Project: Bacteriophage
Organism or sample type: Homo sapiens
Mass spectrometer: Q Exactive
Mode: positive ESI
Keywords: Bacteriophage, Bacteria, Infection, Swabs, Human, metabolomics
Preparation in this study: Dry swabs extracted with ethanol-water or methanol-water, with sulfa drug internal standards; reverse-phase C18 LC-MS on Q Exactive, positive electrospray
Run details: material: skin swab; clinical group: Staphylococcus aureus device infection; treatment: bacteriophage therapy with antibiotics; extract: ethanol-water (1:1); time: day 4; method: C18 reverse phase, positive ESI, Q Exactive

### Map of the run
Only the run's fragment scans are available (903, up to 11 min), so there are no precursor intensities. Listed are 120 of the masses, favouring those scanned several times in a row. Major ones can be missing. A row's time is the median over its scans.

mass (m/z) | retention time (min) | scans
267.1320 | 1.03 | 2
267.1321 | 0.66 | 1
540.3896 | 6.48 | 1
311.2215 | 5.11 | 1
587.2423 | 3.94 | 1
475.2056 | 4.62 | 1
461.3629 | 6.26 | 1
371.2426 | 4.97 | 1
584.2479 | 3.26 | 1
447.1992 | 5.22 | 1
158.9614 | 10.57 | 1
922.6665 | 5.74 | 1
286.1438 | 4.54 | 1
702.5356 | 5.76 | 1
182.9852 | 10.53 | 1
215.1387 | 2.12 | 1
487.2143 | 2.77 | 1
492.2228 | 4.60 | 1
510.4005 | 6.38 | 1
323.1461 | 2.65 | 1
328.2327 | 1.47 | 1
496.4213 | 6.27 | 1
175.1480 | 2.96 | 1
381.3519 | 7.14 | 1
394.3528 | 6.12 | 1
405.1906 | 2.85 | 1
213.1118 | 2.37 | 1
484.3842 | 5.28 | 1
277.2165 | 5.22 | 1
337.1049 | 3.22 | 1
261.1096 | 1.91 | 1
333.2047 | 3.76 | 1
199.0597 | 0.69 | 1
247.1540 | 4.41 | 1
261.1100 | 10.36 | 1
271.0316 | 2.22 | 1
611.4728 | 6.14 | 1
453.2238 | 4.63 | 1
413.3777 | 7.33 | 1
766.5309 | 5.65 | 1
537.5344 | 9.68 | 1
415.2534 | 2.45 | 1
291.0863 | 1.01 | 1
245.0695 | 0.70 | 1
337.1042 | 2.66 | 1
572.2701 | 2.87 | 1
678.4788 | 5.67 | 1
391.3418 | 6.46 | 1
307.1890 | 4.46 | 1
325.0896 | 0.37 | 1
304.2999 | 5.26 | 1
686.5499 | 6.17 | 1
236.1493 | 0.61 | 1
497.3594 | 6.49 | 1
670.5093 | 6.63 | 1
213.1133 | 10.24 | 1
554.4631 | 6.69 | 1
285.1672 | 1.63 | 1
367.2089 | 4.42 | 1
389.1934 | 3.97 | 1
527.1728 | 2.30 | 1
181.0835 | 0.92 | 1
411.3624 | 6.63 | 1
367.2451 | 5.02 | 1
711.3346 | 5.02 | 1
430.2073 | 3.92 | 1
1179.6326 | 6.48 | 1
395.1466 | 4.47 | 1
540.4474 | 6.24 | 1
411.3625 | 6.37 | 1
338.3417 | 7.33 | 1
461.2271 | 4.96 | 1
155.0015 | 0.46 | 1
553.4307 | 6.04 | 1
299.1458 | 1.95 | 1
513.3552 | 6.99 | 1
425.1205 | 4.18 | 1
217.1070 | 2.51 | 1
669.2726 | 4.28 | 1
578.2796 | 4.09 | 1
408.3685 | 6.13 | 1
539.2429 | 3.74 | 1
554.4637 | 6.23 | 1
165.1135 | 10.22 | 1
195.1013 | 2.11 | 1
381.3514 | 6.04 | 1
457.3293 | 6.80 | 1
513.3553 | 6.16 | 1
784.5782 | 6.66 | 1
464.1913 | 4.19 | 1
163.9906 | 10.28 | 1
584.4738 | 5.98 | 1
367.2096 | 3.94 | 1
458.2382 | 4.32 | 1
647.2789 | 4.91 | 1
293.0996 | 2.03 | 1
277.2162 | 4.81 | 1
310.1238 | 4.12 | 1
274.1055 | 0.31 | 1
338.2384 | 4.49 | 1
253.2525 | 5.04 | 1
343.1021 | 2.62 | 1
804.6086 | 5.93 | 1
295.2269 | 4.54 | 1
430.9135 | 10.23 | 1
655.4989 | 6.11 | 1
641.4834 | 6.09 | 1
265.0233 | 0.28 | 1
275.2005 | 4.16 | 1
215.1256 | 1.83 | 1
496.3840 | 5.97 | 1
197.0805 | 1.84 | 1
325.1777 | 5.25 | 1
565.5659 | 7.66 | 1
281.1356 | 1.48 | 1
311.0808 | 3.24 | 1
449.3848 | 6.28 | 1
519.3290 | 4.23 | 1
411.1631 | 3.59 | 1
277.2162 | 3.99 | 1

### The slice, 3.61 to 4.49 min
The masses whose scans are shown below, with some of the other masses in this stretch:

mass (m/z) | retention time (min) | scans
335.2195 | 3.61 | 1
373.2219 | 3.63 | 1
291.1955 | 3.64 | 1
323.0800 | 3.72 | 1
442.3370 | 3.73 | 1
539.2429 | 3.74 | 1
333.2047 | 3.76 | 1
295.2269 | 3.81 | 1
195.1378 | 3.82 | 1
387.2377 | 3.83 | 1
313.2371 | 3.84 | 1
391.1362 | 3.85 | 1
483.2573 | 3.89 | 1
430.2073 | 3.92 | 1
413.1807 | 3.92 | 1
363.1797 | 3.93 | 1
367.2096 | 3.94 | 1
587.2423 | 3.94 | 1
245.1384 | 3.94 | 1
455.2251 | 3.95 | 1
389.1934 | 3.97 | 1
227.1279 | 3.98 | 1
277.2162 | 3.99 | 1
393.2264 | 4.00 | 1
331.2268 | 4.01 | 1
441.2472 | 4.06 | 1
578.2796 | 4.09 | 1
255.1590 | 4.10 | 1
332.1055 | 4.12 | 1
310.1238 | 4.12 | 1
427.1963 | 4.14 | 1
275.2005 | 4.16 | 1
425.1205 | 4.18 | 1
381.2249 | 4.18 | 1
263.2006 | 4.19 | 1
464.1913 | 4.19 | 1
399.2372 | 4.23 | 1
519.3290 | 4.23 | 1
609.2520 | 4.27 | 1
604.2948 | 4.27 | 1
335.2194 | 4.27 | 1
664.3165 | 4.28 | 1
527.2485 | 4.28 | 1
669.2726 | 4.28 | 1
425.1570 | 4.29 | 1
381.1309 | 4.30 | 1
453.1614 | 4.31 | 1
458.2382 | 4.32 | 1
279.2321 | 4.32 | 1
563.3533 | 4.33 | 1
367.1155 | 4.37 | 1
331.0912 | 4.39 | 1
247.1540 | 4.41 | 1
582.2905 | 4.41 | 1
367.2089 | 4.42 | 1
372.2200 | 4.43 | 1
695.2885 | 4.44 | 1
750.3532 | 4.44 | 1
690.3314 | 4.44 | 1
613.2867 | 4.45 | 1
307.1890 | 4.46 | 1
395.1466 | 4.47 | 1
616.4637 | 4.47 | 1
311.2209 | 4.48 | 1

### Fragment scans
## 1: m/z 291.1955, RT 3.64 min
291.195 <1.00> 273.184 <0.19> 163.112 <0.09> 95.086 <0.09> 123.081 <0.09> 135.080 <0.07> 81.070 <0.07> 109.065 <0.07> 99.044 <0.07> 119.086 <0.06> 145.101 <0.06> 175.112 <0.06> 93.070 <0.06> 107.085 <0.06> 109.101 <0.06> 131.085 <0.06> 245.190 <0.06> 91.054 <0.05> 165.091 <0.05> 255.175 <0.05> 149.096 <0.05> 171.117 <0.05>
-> Composition C18H27O3+; not identified further. Estimated probability 1.00.
Peaks:
- 81.070: C6H9+
- 91.054: C7H7+
- 93.070: C7H9+
- 95.086: C7H11+
- 99.044: C5H7O2+
- 107.085: C8H11+
- 109.065: C7H9O+
- 109.101: C8H13+
- 119.086: C9H11+
- 123.081: C8H11O+
- 131.085: C10H11+
- 135.080: C9H11O+
- 145.101: C11H13+
- 149.096: C10H13O+
- 163.112: C11H15O+
- 165.091: C10H13O2+
- 171.117: C13H15+
- 175.112: C12H15O+
- 245.190: C17H25O+
- 255.175: C18H23O+
- 291.195: C18H27O3+ (precursor)

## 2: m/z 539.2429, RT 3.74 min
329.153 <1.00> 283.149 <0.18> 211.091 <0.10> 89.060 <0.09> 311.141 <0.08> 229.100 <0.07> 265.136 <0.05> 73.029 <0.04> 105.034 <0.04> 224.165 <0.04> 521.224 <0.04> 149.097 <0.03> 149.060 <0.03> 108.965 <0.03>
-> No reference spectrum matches. Candidate ion formulas, none certain: C26H39N2O8S+, score 0.19. Small ions: 89.060 C4H9O2+.

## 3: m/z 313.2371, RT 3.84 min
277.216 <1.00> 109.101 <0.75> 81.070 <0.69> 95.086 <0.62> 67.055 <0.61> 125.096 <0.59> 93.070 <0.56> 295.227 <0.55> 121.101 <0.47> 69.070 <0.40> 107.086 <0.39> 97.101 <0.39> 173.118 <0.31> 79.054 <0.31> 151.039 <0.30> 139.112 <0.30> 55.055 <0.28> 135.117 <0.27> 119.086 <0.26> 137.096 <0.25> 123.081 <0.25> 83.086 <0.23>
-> Composition C18H33O4+; not identified further. Estimated probability 1.00.
Peaks:
- 55.055: C4H7+
- 67.055: C5H7+
- 69.070: C5H9+
- 79.054: C6H7+
- 81.070: C6H9+
- 83.086: C6H11+
- 93.070: C7H9+
- 95.086: C7H11+
- 97.101: C7H13+
- 107.086: C8H11+
- 109.101: C8H13+
- 119.086: C9H11+
- 121.101: C9H13+
- 123.081: C8H11O+
- 125.096: C8H13O+
- 135.117: C10H15+
- 137.096: C9H13O+
- 139.112: C9H15O+
- 173.118: C9H17O3+
- 277.216: C18H29O2+
- 295.227: C18H31O3+

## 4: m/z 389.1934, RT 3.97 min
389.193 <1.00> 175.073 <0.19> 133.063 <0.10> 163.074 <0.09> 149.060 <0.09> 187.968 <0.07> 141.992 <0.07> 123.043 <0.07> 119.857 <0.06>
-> Composition C20H30NaO6+; not identified further. Estimated probability 0.93.
Peaks:
- 123.043: C5H8NaO2+
- 133.063: C7H10NaO+
- 149.060: C9H9O2+
- 175.073: C9H12NaO2+
- 389.193: C20H30NaO6+ (precursor)

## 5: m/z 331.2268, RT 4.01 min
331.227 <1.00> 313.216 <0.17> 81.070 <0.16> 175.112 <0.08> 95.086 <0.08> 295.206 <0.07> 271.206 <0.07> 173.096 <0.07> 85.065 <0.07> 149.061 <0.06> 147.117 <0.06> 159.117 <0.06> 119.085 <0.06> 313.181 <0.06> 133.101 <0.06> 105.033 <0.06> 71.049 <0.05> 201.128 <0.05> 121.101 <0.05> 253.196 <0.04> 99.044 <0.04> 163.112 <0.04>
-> Composition C21H31O3+; not identified further. Estimated probability 0.99. Class: Steroids and steroid derivatives.
Peaks:
- 71.049: C4H7O+
- 81.070: C6H9+
- 85.065: C5H9O+
- 95.086: C7H11+
- 99.044: C5H7O2+
- 105.033: C7H5O+
- 119.085: C9H11+
- 121.101: C9H13+
- 133.101: C10H13+
- 147.117: C11H15+
- 149.061: C9H9O2+
- 159.117: C12H15+
- 163.112: C11H15O+
- 173.096: C12H13O+
- 175.112: C12H15O+
- 201.128: C14H17O+
- 253.196: C19H25+
- 271.206: C19H27O+
- 295.206: C21H27O+
- 313.216: C21H29O2+
- 331.227: C21H31O3+ (precursor)

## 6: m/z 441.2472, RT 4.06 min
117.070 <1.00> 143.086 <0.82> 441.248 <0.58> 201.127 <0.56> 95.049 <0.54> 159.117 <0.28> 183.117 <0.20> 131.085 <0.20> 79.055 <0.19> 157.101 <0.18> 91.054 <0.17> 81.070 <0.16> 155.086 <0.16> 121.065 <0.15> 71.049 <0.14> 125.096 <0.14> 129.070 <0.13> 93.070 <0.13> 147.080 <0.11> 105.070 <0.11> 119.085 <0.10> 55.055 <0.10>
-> Formula C23H36O8 ([M+H]+), rings plus double bonds: 6. No structure assigned.
Peaks:
- 55.055: C4H7+
- 71.049: C4H7O+
- 79.055: C6H7+
- 81.070: C6H9+
- 91.054: C7H7+
- 93.070: C7H9+
- 95.049: C6H7O+
- 105.070: C8H9+
- 117.070: C9H9+
- 119.085: C9H11+
- 121.065: C8H9O+
- 125.096: C8H13O+
- 129.070: C10H9+
- 131.085: C10H11+
- 143.086: C11H11+
- 147.080: C10H11O+
- 155.086: C12H11+
- 157.101: C12H13+
- 159.117: C12H15+
- 183.117: C14H15+
- 201.127: C14H17O+
- 441.248: C23H37O8+ (precursor)

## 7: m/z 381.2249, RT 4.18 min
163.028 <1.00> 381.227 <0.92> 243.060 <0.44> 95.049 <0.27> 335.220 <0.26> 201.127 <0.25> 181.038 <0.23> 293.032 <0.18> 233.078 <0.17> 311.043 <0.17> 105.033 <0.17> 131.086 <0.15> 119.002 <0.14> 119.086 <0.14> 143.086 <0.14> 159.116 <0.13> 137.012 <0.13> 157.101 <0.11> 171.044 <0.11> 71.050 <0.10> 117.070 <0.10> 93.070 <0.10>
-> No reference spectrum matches. Formula: undetermined. Neutral losses: CH2O2 to 335.220. Small ions: 157.101 C12H13+, 143.086 C11H11+, 131.086 C10H11+, 119.086 C9H11+, 117.070 C9H9+, 95.049 C6H7O+, 93.070 C7H9+, 71.050 C4H7O+.

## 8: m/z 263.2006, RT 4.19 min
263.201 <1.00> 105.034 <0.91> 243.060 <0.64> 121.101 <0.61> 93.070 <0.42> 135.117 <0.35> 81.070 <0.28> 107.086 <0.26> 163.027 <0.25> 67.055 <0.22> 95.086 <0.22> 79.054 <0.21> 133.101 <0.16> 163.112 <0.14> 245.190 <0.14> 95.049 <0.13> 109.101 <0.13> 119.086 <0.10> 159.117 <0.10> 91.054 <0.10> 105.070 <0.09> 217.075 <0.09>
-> Composition C17H27O2+; not identified further. Estimated probability 1.00.
Peaks:
- 67.055: C5H7+
- 79.054: C6H7+
- 81.070: C6H9+
- 91.054: C7H7+
- 93.070: C7H9+
- 95.049: C6H7O+
- 95.086: C7H11+
- 105.034: C7H5O+
- 105.070: C8H9+
- 107.086: C8H11+
- 109.101: C8H13+
- 119.086: C9H11+
- 121.101: C9H13+
- 133.101: C10H13+
- 135.117: C10H15+
- 159.117: C12H15+
- 163.112: C11H15O+
- 245.190: C17H25O+
- 263.201: C17H27O2+ (precursor)

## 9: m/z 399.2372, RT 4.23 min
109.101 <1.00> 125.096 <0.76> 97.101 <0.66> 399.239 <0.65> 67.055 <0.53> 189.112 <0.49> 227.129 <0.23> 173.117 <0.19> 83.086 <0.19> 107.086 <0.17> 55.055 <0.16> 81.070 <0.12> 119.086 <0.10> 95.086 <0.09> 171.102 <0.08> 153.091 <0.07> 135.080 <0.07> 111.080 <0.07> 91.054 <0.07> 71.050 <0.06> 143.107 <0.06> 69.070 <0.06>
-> Ion C21H35O7+, likely [M+H]+ of C21H34O7; structure open. Estimated probability 0.72.
Peaks:
- 55.055: C4H7+
- 67.055: C5H7+
- 69.070: C5H9+
- 71.050: C4H7O+
- 81.070: C6H9+
- 83.086: C6H11+
- 91.054: C7H7+
- 95.086: C7H11+
- 97.101: C7H13+
- 107.086: C8H11+
- 109.101: C8H13+
- 111.080: C7H11O+
- 119.086: C9H11+
- 125.096: C8H13O+
- 135.080: C9H11O+
- 143.107: C8H15O2+
- 153.091: C9H13O2+
- 171.102: C9H15O3+
- 173.117: C9H17O3+
- 189.112: C9H17O4+
- 227.129: C12H19O4+
- 399.239: C21H35O7+ (precursor)

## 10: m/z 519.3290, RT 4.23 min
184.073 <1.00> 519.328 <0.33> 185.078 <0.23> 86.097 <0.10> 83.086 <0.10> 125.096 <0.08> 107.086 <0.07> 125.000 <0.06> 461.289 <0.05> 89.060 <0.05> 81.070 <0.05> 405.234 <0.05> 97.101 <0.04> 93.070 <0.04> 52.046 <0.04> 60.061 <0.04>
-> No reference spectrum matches. Formula: undetermined. Small ions: 107.086 C8H11+, 89.060 C4H9O2+, 86.097 C5H12N+, 83.086 C6H11+, 81.070 C6H9+.

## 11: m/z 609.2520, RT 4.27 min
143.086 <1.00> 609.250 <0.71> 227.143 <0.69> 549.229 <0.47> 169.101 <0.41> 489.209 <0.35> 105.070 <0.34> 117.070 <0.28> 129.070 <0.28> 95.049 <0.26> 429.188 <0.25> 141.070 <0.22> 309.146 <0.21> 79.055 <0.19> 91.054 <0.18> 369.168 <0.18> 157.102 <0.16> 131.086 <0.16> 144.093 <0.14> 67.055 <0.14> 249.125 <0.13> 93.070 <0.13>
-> Ion C28H42NaO13+, likely [M+Na]+ of C28H42O13; structure open. Estimated probability 0.85.
Peaks:
- 67.055: C5H7+
- 79.055: C6H7+
- 91.054: C7H7+
- 93.070: C7H9+
- 95.049: C6H7O+
- 105.070: C8H9+
- 117.070: C9H9+
- 129.070: C10H9+
- 131.086: C10H11+
- 141.070: C11H9+
- 143.086: C11H11+
- 144.093: C11H12+•
- 157.102: C12H13+
- 169.101: C13H13+
- 227.143: C16H19O+
- 249.125: C16H18NaO+
- 309.146: C18H22NaO3+
- 369.168: C20H26NaO5+
- 429.188: C22H30NaO7+
- 489.209: C24H34NaO9+
- 549.229: C26H38NaO11+
- 609.250: C28H42NaO13+ (precursor)

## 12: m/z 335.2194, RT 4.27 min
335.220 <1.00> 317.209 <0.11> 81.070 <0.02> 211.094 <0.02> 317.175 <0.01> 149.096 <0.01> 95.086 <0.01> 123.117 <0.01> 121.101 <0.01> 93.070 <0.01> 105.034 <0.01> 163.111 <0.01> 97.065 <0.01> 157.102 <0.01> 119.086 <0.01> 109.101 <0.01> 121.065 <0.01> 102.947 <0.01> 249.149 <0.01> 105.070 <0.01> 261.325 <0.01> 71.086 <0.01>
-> Tentative composition C18H32NaO4+. Estimated probability 0.85.
Peaks:
- 71.086: C5H11+
- 81.070: C6H9+
- 93.070: C7H9+
- 95.086: C7H11+
- 97.065: C6H9O+
- 105.034: C7H5O+
- 105.070: C8H9+
- 109.101: C8H13+
- 119.086: C9H11+
- 121.065: C8H9O+
- 121.101: C9H13+
- 123.117: C9H15+
- 149.096: C10H13O+
- 157.102: C12H13+
- 163.111: C11H15O+
- 211.094: C9H16NaO4+
- 317.209: C18H30NaO3+
- 335.220: C18H32NaO4+ (precursor)

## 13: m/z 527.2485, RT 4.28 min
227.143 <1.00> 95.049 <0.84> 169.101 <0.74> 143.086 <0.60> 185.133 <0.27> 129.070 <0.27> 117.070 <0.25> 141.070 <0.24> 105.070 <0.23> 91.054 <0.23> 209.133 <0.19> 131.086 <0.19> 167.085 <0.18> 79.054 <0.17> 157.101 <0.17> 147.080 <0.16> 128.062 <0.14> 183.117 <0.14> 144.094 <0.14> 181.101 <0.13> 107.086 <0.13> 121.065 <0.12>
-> Ion C26H39O11+, likely [M+H]+ of C26H38O11; structure open. Estimated probability 0.89.
Peaks:
- 79.054: C6H7+
- 91.054: C7H7+
- 95.049: C6H7O+
- 105.070: C8H9+
- 107.086: C8H11+
- 117.070: C9H9+
- 121.065: C8H9O+
- 128.062: C10H8+•
- 129.070: C10H9+
- 131.086: C10H11+
- 141.070: C11H9+
- 143.086: C11H11+
- 144.094: C11H12+•
- 147.080: C10H11O+
- 157.101: C12H13+
- 167.085: C13H11+
- 169.101: C13H13+
- 181.101: C14H13+
- 183.117: C14H15+
- 185.133: C14H17+
- 209.133: C16H17+
- 227.143: C16H19O+

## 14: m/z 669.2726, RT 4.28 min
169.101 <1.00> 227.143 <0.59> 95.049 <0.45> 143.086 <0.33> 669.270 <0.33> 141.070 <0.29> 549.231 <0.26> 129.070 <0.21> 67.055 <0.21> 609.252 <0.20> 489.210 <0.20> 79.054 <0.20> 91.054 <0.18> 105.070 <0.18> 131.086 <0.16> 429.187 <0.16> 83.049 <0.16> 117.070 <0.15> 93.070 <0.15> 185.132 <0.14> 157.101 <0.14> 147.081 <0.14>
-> Ion C30H46NaO15+, likely [M+Na]+ of C30H46O15; structure open. This ion alone may not settle the call. Estimated probability 0.86.
Peaks:
- 67.055: C5H7+
- 79.054: C6H7+
- 83.049: C5H7O+
- 91.054: C7H7+
- 93.070: C7H9+
- 95.049: C6H7O+
- 105.070: C8H9+
- 117.070: C9H9+
- 129.070: C10H9+
- 131.086: C10H11+
- 141.070: C11H9+
- 143.086: C11H11+
- 147.081: C10H11O+
- 157.101: C12H13+
- 169.101: C13H13+
- 185.132: C14H17+
- 227.143: C16H19O+
- 489.210: C24H34NaO9+
- 549.231: C26H38NaO11+
- 609.252: C28H42NaO13+
- 669.270: C30H46NaO15+ (precursor)

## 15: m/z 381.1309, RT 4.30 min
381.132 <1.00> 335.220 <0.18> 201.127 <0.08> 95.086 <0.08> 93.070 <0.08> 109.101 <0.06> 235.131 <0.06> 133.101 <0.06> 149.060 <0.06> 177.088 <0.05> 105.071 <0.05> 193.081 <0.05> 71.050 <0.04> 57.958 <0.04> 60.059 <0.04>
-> Tentative composition C20H22NaO6+. Estimated probability 0.66.
Peaks:
- 71.050: C4H7O+
- 93.070: C7H9+
- 95.086: C7H11+
- 109.101: C8H13+
- 133.101: C10H13+
- 149.060: C9H9O2+
- 177.088: C9H14NaO2+
- 201.127: C14H17O+
- 381.132: C20H22NaO6+ (precursor)

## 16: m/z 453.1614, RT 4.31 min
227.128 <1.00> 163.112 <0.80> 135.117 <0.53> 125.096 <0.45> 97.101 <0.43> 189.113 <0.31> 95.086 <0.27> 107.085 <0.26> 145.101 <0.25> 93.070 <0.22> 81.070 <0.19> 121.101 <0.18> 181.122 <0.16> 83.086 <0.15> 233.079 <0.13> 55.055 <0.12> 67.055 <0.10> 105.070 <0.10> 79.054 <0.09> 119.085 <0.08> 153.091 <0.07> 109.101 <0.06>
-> Tentative composition C22H26N2NaO7+. Estimated probability 0.54.
Peaks:
- 55.055: C4H7+
- 67.055: C5H7+
- 79.054: C6H7+
- 81.070: C6H9+
- 83.086: C6H11+
- 93.070: C7H9+
- 95.086: C7H11+
- 97.101: C7H13+
- 105.070: C8H9+
- 107.085: C8H11+
- 109.101: C8H13+
- 119.085: C9H11+
- 121.101: C9H13+
- 125.096: C8H13O+
- 135.117: C10H15+
- 145.101: C11H13+
- 153.091: C9H13O2+
- 163.112: C11H15O+
- 181.122: C11H17O2+
- 189.113: C9H17O4+
- 227.128: C12H19O4+
- 233.079: C11H14NaO4+

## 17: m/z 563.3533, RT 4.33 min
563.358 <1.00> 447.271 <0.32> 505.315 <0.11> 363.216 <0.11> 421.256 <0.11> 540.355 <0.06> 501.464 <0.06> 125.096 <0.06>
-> Ion C30H52NaO8+, likely [M+Na]+ of C30H52O8; structure open. Estimated probability 0.83.
Ranked candidates for C30H52O8 [M+Na]+:
- CC(C)(O)C=CCC(C)(O)C1CCC(C)(C2CCC(C3(C)CCC(C(C)(O)CC=CC(C)(C)OO)O3)O2)O1 24%
- none of these 76%
Peaks:
- 125.096: C8H13O+
- 421.256: C22H38NaO6+
- 447.271: C24H40NaO6+
- 563.358: C30H52NaO8+ (precursor)

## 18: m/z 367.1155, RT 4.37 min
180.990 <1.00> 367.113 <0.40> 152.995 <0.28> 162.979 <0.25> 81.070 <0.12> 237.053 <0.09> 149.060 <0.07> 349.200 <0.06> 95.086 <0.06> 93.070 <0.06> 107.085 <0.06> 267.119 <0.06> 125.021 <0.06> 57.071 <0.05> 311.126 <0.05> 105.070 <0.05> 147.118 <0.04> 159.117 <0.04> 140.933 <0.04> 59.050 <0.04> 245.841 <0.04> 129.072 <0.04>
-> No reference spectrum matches. Candidate ion formulas, none certain: C14H24O9P+, score 0.82. If C14H24O9P+: fragment formulas: 311.126 C12H24O7P+, 237.053 C8H14O6P+, 180.990 C4H6O6P+, 162.979 C4H4O5P+, 159.117 C12H15+, 152.995 C3H6O5P+, 149.060 C9H9O2+, 147.118 C11H15+, 107.085 C8H11+, 105.070 C8H9+, 95.086 C7H11+, 93.070 C7H9+, 81.070 C6H9+, 57.071 C4H9+.

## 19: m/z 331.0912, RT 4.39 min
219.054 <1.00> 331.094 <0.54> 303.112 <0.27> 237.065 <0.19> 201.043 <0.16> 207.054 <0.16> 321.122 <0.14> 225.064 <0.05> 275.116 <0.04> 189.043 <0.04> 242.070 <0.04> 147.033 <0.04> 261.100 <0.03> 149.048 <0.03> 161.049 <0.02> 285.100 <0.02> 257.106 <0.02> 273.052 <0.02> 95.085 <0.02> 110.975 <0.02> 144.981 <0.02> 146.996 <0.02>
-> Probably not a sample metabolite as such: calcium adduct ion, CaC10H22NO7Na+. Estimated probability 0.59.

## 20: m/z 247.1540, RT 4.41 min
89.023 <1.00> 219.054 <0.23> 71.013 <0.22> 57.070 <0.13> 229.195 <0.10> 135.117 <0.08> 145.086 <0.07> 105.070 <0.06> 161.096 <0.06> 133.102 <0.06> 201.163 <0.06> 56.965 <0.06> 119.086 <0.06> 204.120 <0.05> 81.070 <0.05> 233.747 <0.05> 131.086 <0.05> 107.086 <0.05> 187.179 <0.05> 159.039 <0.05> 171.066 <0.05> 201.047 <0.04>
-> [M+H]+ of C12H22O5; best candidate, uncertain: dibutyl (s)-malate, CCCCOC(=O)CC(O)C(=O)OCCCC. Estimated probability 0.53. Class: Hydroxy acids and derivatives.
Ranked candidates for C12H22O5 [M+H]+:
- dibutyl (s)-malate, CCCCOC(=O)CC(O)C(=O)OCCCC 53%
- none of these 47%
Peaks:
- 57.070: C4H9+
- 71.013: C3H3O2+
- 81.070: C6H9+
- 89.023: C3H5O3+
- 105.070: C8H9+
- 107.086: C8H11+
- 119.086: C9H11+
- 131.086: C10H11+
- 133.102: C10H13+
- 135.117: C10H15+
- 145.086: C7H13O3+
- 161.096: C11H13O+

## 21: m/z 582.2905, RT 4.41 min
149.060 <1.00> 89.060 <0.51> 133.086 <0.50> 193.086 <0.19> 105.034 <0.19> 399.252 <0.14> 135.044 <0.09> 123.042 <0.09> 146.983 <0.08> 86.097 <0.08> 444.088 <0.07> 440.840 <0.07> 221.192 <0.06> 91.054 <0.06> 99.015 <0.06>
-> Tentative composition C29H44NO11+. Estimated probability 0.57.
Peaks:
- 89.060: C4H9O2+
- 91.054: C7H7+
- 105.034: C7H5O+
- 133.086: C6H13O3+
- 135.044: C8H7O2+
- 149.060: C9H9O2+
- 193.086: C11H13O3+
- 399.252: C25H35O4+

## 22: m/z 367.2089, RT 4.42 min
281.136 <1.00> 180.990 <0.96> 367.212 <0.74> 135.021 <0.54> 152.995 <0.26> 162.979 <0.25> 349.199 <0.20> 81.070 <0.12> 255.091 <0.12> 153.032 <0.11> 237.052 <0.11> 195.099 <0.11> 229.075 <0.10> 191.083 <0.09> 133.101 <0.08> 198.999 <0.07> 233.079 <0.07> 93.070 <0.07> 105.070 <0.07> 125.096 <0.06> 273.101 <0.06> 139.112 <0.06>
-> Tentative composition C18H32NaO6+. Estimated probability 0.70.
Peaks:
- 81.070: C6H9+
- 93.070: C7H9+
- 105.070: C8H9+
- 125.096: C8H13O+
- 133.101: C10H13+
- 139.112: C9H15O+
- 195.099: C9H16NaO3+
- 281.136: C13H22NaO5+
- 349.199: C18H30NaO5+
- 367.212: C18H32NaO6+ (precursor)

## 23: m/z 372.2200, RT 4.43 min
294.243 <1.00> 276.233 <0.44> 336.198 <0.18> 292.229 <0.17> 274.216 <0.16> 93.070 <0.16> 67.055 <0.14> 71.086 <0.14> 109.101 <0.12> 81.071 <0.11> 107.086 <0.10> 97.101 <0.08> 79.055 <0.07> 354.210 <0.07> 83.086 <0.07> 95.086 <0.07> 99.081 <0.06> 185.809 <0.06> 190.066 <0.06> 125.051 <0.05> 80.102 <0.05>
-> Composition C19H34NO4S+; not identified further. Estimated probability 0.94.
Peaks:
- 67.055: C5H7+
- 71.086: C5H11+
- 79.055: C6H7+
- 81.071: C6H9+
- 83.086: C6H11+
- 93.070: C7H9+
- 95.086: C7H11+
- 97.101: C7H13+
- 99.081: C6H11O+
- 107.086: C8H11+
- 109.101: C8H13+
- 274.216: C18H28NO+
- 276.233: C18H30NO+
- 292.229: C18H30NO2+
- 294.243: C18H32NO2+
- 354.210: C19H32NO3S+

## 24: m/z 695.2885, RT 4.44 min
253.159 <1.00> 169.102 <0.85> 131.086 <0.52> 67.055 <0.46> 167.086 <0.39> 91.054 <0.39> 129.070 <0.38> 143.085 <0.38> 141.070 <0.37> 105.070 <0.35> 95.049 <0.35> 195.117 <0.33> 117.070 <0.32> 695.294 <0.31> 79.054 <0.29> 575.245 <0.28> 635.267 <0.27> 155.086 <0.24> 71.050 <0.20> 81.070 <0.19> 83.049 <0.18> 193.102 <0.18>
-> Ion C32H48NaO15+, likely [M+Na]+ of C32H48O15; structure open. This ion alone may not settle the call. Estimated probability 0.76.
Peaks:
- 67.055: C5H7+
- 71.050: C4H7O+
- 79.054: C6H7+
- 81.070: C6H9+
- 83.049: C5H7O+
- 91.054: C7H7+
- 95.049: C6H7O+
- 105.070: C8H9+
- 117.070: C9H9+
- 129.070: C10H9+
- 131.086: C10H11+
- 141.070: C11H9+
- 143.085: C11H11+
- 155.086: C12H11+
- 167.086: C13H11+
- 169.102: C13H13+
- 193.102: C15H13+
- 195.117: C15H15+
- 253.159: C18H21O+
- 575.245: C28H40NaO11+
- 635.267: C30H44NaO13+
- 695.294: C32H48NaO15+ (precursor)

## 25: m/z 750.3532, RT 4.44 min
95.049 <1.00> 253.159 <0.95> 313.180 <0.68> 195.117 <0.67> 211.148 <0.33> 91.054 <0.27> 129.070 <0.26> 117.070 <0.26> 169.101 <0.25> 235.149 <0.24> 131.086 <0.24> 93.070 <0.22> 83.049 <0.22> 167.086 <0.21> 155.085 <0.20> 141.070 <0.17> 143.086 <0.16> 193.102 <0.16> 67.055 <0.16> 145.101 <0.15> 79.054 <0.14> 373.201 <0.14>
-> Ion C34H56NO17+, likely [M+NH4]+ of C34H52O17; structure open. Estimated probability 0.74.
Peaks:
- 67.055: C5H7+
- 79.054: C6H7+
- 83.049: C5H7O+
- 91.054: C7H7+
- 93.070: C7H9+
- 95.049: C6H7O+
- 117.070: C9H9+
- 129.070: C10H9+
- 131.086: C10H11+
- 141.070: C11H9+
- 143.086: C11H11+
- 145.101: C11H13+
- 155.085: C12H11+
- 167.086: C13H11+
- 169.101: C13H13+
- 193.102: C15H13+
- 195.117: C15H15+
- 211.148: C16H19+
- 235.149: C18H19+
- 253.159: C18H21O+
- 313.180: C20H25O3+
- 373.201: C22H29O5+

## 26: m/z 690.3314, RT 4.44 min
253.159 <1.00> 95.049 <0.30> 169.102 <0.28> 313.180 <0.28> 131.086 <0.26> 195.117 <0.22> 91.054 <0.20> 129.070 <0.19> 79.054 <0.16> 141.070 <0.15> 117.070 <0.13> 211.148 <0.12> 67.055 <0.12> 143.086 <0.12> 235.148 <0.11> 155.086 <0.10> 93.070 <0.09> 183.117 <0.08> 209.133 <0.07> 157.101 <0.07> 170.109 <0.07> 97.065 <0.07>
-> Appears at about the same time as scan 24, and the two masses fit one molecule, C32H48O15, as [M+Na]+ there and [M+NH4]+ here. So this ion is probably C32H52NO15+.
Peaks:
- 67.055: C5H7+
- 79.054: C6H7+
- 91.054: C7H7+
- 93.070: C7H9+
- 95.049: C6H7O+
- 97.065: C6H9O+
- 117.070: C9H9+
- 129.070: C10H9+
- 131.086: C10H11+
- 141.070: C11H9+
- 143.086: C11H11+
- 155.086: C12H11+
- 157.101: C12H13+
- 169.102: C13H13+
- 183.117: C14H15+
- 195.117: C15H15+
- 209.133: C16H17+
- 211.148: C16H19+
- 235.148: C18H19+
- 253.159: C18H21O+
- 313.180: C20H25O3+

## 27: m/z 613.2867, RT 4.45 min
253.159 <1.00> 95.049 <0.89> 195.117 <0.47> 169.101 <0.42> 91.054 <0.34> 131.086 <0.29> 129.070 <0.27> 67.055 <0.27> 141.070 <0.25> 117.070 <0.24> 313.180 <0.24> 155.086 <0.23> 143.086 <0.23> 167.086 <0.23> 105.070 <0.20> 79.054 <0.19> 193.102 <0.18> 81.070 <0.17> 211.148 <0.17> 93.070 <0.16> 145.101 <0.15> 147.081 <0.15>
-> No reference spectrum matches. Candidate ion formulas, none certain: C30H45O13+, score 0.46. Small ions: 169.101 C13H13+, 155.086 C12H11+, 145.101 C11H13+, 143.086 C11H11+, 141.070 C11H9+, 131.086 C10H11+, 129.070 C10H9+, 117.070 C9H9+, 105.070 C8H9+, 95.049 C6H7O+, 93.070 C7H9+, 91.054 C7H7+, 81.070 C6H9+, 79.054 C6H7+, 67.055 C5H7+.

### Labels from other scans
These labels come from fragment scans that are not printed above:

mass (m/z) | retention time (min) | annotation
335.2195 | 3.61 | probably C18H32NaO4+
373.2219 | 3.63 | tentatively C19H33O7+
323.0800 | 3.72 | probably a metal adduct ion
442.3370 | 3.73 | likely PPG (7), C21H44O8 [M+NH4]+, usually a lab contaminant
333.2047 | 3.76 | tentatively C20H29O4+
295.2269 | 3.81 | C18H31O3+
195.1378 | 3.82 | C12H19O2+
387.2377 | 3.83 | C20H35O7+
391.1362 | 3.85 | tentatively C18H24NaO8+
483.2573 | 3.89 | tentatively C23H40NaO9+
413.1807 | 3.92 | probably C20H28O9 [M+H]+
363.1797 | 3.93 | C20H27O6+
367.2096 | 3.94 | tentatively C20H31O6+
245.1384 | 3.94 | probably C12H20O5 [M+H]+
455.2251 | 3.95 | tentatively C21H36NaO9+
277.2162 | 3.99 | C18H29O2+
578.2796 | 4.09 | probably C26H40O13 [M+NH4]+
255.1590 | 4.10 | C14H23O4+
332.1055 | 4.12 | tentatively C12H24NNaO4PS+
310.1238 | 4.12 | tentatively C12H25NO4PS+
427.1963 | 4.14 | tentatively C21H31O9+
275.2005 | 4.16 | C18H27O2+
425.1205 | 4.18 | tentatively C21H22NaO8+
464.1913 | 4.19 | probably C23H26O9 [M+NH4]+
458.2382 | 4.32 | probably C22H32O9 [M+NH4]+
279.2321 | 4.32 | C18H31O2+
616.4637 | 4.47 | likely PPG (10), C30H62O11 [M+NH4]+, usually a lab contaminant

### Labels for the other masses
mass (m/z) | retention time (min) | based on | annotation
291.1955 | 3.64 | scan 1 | C18H27O3+
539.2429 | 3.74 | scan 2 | unknown
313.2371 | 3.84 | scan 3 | C18H33O4+
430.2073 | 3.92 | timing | probably [M+NH4]+ of the molecule that gives 413.1807 (C20H28O9)
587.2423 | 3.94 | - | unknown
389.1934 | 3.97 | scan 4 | C20H30NaO6+
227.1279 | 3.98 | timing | probably [M+H-H2O]+ of the molecule that gives 245.1384 (C12H20O5)
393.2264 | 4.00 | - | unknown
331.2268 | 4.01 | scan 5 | C21H31O3+
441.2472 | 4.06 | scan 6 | probably C23H36O8 [M+H]+
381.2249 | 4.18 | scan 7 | unknown
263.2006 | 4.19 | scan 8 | C17H27O2+
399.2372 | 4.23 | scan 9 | probably C21H34O7 [M+H]+
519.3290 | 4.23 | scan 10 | unknown
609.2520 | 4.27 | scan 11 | probably C28H42O13 [M+Na]+
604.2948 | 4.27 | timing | probably [M+NH4]+ of the molecule that gives 609.2520 (C28H42O13)
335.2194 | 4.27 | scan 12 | tentatively C18H32NaO4+
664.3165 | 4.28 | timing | probably [M+NH4]+ of the molecule that gives 669.2726 (C30H46O15)
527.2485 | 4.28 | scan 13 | probably C26H38O11 [M+H]+
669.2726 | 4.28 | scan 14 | probably C30H46O15 [M+Na]+
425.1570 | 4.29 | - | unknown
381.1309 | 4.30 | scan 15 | tentatively C20H22NaO6+
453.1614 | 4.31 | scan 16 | tentatively C22H26N2NaO7+
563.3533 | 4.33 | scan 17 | probably C30H52O8 [M+Na]+
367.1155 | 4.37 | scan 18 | unknown
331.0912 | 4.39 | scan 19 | probably a calcium adduct ion
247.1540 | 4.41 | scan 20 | tentatively dibutyl (s)-malate, C12H22O5 [M+H]+, usually a lab contaminant
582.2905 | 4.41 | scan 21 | tentatively C29H44NO11+
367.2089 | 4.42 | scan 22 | tentatively C18H32NaO6+
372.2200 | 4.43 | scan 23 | C19H34NO4S+
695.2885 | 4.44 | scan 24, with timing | probably [M+Na]+ of the molecule that gives 690.3314 (C32H48O15)
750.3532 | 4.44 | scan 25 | probably C34H52O17 [M+NH4]+
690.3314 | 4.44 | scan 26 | probably C32H48O15 [M+NH4]+
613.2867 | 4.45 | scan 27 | unknown
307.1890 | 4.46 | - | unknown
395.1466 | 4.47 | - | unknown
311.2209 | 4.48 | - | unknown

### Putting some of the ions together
- At 3.92 min, 2 masses probably come from one molecule, C20H28O9: 413.1807 [M+H]+ and 430.2073 [M+NH4]+.
- At 3.94 min, 2 masses probably come from one molecule, C12H20O5: 245.1384 [M+H]+ and 227.1279 [M+H-H2O]+.
- At 4.27 min, 2 masses probably come from one molecule, C28H42O13: 609.2520 [M+Na]+ and 604.2948 [M+NH4]+.
- At 4.28 min, 2 masses probably come from one molecule, C30H46O15: 669.2726 [M+Na]+ and 664.3165 [M+NH4]+.
- At 4.44 min, 2 masses probably come from one molecule, C32H48O15: 690.3314 [M+NH4]+ and 695.2885 [M+Na]+.